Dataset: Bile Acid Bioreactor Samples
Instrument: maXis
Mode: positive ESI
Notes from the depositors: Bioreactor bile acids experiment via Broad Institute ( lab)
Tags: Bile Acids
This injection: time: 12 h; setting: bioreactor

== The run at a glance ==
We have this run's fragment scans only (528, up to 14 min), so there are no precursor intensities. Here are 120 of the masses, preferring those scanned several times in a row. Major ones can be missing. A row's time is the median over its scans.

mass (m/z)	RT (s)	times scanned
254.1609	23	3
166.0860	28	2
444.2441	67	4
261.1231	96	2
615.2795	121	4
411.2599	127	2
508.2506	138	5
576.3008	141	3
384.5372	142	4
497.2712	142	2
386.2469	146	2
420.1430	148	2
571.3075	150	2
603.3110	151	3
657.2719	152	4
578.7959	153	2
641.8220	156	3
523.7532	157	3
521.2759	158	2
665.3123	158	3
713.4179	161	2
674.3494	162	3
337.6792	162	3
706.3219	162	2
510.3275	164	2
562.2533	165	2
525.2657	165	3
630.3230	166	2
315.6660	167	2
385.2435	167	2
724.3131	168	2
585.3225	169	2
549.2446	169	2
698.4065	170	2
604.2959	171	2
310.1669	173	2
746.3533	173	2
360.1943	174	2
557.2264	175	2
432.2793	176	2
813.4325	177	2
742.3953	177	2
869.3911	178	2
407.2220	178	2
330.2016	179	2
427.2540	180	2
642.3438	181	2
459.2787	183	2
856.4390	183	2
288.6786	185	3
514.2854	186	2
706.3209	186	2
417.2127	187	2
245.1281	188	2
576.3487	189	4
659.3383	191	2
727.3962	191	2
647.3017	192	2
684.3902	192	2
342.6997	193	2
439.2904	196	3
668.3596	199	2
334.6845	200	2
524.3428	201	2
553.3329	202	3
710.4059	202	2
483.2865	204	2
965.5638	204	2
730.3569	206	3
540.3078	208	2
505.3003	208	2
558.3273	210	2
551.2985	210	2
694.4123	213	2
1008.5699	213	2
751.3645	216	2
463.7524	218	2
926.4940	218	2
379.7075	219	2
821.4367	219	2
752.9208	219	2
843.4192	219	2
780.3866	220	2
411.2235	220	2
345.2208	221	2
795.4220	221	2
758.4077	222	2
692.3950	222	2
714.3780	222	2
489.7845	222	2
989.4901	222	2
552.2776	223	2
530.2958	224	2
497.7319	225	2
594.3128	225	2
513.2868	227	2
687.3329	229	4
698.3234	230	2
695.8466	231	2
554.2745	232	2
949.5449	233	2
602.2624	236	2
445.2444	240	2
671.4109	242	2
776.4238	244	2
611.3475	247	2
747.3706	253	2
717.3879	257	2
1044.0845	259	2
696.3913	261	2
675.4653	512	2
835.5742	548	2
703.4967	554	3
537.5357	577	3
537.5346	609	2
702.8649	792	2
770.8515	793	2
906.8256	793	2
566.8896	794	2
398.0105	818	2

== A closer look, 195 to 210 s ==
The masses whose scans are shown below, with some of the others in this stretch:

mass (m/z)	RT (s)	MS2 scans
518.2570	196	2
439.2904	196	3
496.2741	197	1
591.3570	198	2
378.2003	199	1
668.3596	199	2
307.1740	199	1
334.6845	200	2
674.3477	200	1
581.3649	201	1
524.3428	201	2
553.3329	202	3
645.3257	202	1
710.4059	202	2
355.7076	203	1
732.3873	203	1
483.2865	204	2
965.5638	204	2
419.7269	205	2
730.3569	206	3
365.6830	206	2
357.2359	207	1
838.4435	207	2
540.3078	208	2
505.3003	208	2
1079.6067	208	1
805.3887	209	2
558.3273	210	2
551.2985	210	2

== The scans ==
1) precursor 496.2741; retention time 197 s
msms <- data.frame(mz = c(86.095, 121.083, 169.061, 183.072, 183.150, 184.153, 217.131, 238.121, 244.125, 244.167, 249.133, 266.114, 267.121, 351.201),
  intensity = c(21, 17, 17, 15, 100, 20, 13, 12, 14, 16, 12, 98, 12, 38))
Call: Likely formula C23H37N5O7 ([M+H]+, ion C23H38N5O7+). Confidence 0.91. Likely class: Polypeptides. A better scan would help confirm this.
Peak formulas, by exact mass:
  86.095 C5H12N+
  169.061 C7H9N2O3+
  183.150 C10H19N2O+
  244.125 C5H18N5O6+
  351.201 C17H27N4O4+
Chance of each structure for C23H37N5O7 [M+H]+:
  0.13 CCC(C)C(NC(=O)C1CCCN1C(=O)CNC(=O)C1CCC(=O)N1)C(=O)NC(C(=O)O)C(C)C (in silico)
  0.03 CC(C)CC(NC(=O)C1CCCN1C(=O)CNC(=O)C1CCC(=O)N1)C(=O)NC(C(=O)O)C(C)C (in silico)
  0.84 other

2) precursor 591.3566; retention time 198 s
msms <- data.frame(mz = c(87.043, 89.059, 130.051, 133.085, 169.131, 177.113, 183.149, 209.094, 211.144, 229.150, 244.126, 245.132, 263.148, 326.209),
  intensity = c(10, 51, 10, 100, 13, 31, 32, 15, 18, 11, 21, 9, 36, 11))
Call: Likely HO-PEG13-OH, OCCOCCOCCOCCOCCOCCOCCOCCOCCOCCOCCOCCOCCO (C26H54O14, [M+H]+). Confidence 0.83.
Peak formulas, by exact mass:
  87.043 C4H7O2+
  89.059 C4H9O2+ (piece *CCOCCO)
  133.085 C6H13O3+ (piece *CCOCCOCCO)
  177.113 C8H17O4+ (piece *CCOCCOCCOCCO)
  209.094 C15H13O+
  263.148 C12H23O6+
Chance of each structure for C26H54O14 [M+H]+:
  0.83 HO-PEG13-OH, OCCOCCOCCOCCOCCOCCOCCOCCOCCOCCOCCOCCOCCO
  0.17 other

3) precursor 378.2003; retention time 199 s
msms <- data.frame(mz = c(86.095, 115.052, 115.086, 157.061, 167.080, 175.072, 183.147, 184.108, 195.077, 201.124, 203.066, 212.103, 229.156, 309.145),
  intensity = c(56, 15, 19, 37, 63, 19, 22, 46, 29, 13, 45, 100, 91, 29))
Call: Likely magnesium adduct ion: MgC18H30N2O5+. Confidence 0.60.

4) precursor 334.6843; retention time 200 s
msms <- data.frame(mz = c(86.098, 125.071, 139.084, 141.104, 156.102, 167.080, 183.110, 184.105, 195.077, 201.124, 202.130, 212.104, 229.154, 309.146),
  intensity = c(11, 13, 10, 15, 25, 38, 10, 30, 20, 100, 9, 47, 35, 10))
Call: Small ions: 86.098 C5H12N+.

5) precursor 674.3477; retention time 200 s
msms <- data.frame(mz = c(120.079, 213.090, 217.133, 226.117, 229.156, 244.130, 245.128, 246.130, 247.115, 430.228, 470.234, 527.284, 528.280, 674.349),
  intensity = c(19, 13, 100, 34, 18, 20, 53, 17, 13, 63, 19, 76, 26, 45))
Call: Likely CC(C)C(NC(=O)C(CO)NC(=O)C(CCC(N)=O)NC(=O)C1CCCN1C(=O)C1CCCN1C(=O)C(N)Cc1ccccc1)C(=O)O or a close isomer (C32H47N7O9, [M+H]+). Confidence 0.70. Likely class: Polypeptides.
Peak formulas, by exact mass:
  120.079 C8H10N+
  217.133 C13H17N2O+
  245.128 C14H17N2O2+
  674.349 precursor

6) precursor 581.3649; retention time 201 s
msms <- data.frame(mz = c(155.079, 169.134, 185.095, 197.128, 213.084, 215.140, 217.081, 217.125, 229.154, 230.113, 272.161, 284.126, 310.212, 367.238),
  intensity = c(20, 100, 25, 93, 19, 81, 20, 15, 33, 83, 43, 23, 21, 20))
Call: [M+H]+ of C28H48N6O7; a weak lead is CC(C)CC(NC(=O)C(NC(=O)C1CCCN1)C(C)C)C(=O)NCC(=O)N1CCCC1C(=O)NC(C(=O)O)C(C)C or something close to it. Confidence 0.51.
Peak formulas, by exact mass:
  169.134 C9H17N2O+
  185.095 C13H13O+
  197.128 C10H17N2O2+
  213.084 C4H13N4O6+
  229.154 C11H21N2O3+
  230.113 C9H16N3O4+
  272.161 C12H22N3O4+
  310.212 C16H28N3O3+
  367.238 C18H31N4O4+
Chance of each structure for C28H48N6O7 [M+H]+:
  0.41 CC(C)CC(NC(=O)C(NC(=O)C1CCCN1)C(C)C)C(=O)NCC(=O)N1CCCC1C(=O)NC(C(=O)O)C(C)C
  0.59 other

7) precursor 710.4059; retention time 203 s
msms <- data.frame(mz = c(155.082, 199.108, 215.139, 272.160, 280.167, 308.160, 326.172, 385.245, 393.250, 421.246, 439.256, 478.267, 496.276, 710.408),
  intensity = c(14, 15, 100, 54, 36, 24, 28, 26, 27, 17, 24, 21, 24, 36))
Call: [M+H]+ of C33H55N7O10; a weak lead is CC(C)CC(NC(=O)C(NC(=O)C1CCCN1C(=O)C(N)CCC(=O)O)C(C)C)C(=O)NCC(=O)N1CCCC1C(=O)NC(C(=O)O)C(C)C or something close to it. Confidence 0.66. Likely class: Polypeptides.
Peak formulas, by exact mass:
  155.082 C7H11N2O2+
  199.108 C9H15N2O3+
  215.139 C10H19N2O3+
  710.408 precursor

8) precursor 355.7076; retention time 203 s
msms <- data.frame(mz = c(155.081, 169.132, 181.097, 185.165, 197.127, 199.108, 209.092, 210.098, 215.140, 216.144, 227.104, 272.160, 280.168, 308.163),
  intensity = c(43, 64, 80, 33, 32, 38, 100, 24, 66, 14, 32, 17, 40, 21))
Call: No confident match or formula.

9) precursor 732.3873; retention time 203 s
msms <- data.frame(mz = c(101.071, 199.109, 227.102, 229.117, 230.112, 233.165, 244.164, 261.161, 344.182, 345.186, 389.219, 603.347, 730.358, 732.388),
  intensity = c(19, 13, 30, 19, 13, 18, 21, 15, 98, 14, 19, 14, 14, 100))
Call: Elutes with scan 7, and together they fit one molecule, C33H55N7O10, as [M+H]+ there and [M+Na]+ here. [M+Na]+ of C33H55N7O10; a weak lead is CC(C)CC(NC(=O)C(NC(=O)C1CCCN1C(=O)C(N)CCC(=O)O)C(C)C)C(=O)NCC(=O)N1CCCC1C(=O)NC(C(=O)O)C(C)C or something close to it. Confidence 0.57. Likely class: Polypeptides. This ion alone may not settle the call.
Peak formulas, by exact mass:
  101.071 C4H9N2O+
  603.347 C28H48N6NaO7+
  732.388 precursor

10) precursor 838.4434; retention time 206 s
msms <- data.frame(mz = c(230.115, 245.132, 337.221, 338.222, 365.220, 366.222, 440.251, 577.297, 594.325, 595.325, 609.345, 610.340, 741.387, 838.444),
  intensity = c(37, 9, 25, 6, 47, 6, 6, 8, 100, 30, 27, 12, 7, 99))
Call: [M+H]+ of C41H59N9O10; a weak lead is CCC(C)C(NC(=O)C1CCCN1C(=O)CNC(=O)C1CCCN1C(=O)C(Cc1ccccc1)NC(=O)C1CCCN1)C(=O)N1CCCC1C(=O)NC(CC(N)=O)C(=O)O or something close to it. Confidence 0.51. Likely class: Peptidomimetics.

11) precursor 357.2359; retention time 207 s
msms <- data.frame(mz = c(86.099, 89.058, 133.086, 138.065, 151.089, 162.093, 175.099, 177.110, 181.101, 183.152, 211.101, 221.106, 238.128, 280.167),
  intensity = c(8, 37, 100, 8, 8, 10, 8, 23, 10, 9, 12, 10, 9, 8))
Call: Small ions: 89.058 C4H9O2+. Commonly read as 89.058 (polyethylene glycol unit), though other structures fit.

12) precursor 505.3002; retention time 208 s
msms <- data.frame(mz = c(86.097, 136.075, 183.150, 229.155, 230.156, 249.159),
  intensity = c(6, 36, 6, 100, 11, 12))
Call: [M+H]+ of C26H40N4O6; a weak lead is CCC(C)C(NC(=O)C1CCCN1C(=O)C(NC(=O)C(N)Cc1ccc(O)cc1)C(C)CC)C(=O)O or something close to it. Confidence 0.53.
Peak formulas, by exact mass:
  86.097 C5H12N+
  136.075 C8H10NO+
  183.150 C10H19N2O+
  229.155 C11H21N2O3+
  249.159 C14H21N2O2+
Chance of each structure for C26H40N4O6 [M+H]+:
  0.38 CCC(C)C(NC(=O)C1CCCN1C(=O)C(NC(=O)C(N)Cc1ccc(O)cc1)C(C)CC)C(=O)O
  0.03 CCC(C)C(NC(=O)C1CCCN1C(=O)C(CC(C)C)NC(=O)C(N)Cc1ccc(O)cc1)C(=O)O (in silico)
  0.03 CCC(C)C(NC(=O)C(N)Cc1ccc(O)cc1)C(=O)N1CCCC1C(=O)NC(CC(C)C)C(=O)O (in silico)
  0.56 other

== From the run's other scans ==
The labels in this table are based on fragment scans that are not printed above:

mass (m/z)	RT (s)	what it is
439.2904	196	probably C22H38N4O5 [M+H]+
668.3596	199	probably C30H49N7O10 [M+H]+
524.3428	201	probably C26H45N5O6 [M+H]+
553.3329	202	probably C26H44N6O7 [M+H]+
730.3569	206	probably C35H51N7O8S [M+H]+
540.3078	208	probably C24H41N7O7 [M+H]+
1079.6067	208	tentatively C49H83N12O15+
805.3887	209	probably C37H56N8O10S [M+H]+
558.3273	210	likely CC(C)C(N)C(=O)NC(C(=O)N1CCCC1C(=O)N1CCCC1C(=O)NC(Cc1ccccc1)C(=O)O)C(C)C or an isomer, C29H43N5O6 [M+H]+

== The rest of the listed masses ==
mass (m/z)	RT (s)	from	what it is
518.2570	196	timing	probably [M+Na]+ of the molecule that gives 496.2741 (C23H37N5O7)
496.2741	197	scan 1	probably C23H37N5O7 [M+H]+
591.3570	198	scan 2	likely HO-PEG13-OH, C26H54O14 [M+H]+, usually a lab contaminant
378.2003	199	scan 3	probably a magnesium adduct ion
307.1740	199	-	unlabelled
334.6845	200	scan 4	unlabelled
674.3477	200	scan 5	likely CC(C)C(NC(=O)C(CO)NC(=O)C(CCC(N)=O)NC(=O)C1CCCN1C(=O)C1CCCN1C(=O)C(N)Cc1ccccc1)C(=O)O or an isomer, C32H47N7O9 [M+H]+
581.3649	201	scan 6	tentatively CC(C)CC(NC(=O)C(NC(=O)C1CCCN1)C(C)C)C(=O)NCC(=O)N1CCCC1C(=O)NC(C(=O)O)C(C)C or an isomer, C28H48N6O7 [M+H]+
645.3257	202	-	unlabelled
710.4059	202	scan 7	tentatively CC(C)CC(NC(=O)C(NC(=O)C1CCCN1C(=O)C(N)CCC(=O)O)C(C)C)C(=O)NCC(=O)N1CCCC1C(=O)NC(C(=O)O)C(C)C or an isomer, C33H55N7O10 [M+H]+
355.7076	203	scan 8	unlabelled
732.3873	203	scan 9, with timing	probably [M+Na]+ of the molecule that gives 710.4059 (C33H55N7O10)
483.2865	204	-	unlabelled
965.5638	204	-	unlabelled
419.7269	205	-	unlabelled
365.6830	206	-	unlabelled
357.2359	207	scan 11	unlabelled
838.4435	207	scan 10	tentatively CCC(C)C(NC(=O)C1CCCN1C(=O)CNC(=O)C1CCCN1C(=O)C(Cc1ccccc1)NC(=O)C1CCCN1)C(=O)N1CCCC1C(=O)NC(CC(N)=O)C(=O)O or an isomer, C41H59N9O10 [M+H]+
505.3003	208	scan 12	tentatively CCC(C)C(NC(=O)C1CCCN1C(=O)C(NC(=O)C(N)Cc1ccc(O)cc1)C(C)CC)C(=O)O or an isomer, C26H40N4O6 [M+H]+
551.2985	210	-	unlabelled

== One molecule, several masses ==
- At 197 s, 2 masses probably come from one molecule, C23H37N5O7: 496.2741 [M+H]+ and 518.2570 [M+Na]+.
- At 202 s, 2 masses probably come from one molecule, tentatively CC(C)CC(NC(=O)C(NC(=O)C1CCCN1C(=O)C(N)CCC(=O)O)C(C)C)C(=O)NCC(=O)N1CCCC1C(=O)NC(C(=O)O)C(C)C or an isomer (C33H55N7O10): 710.4059 [M+H]+ and 732.3873 [M+Na]+.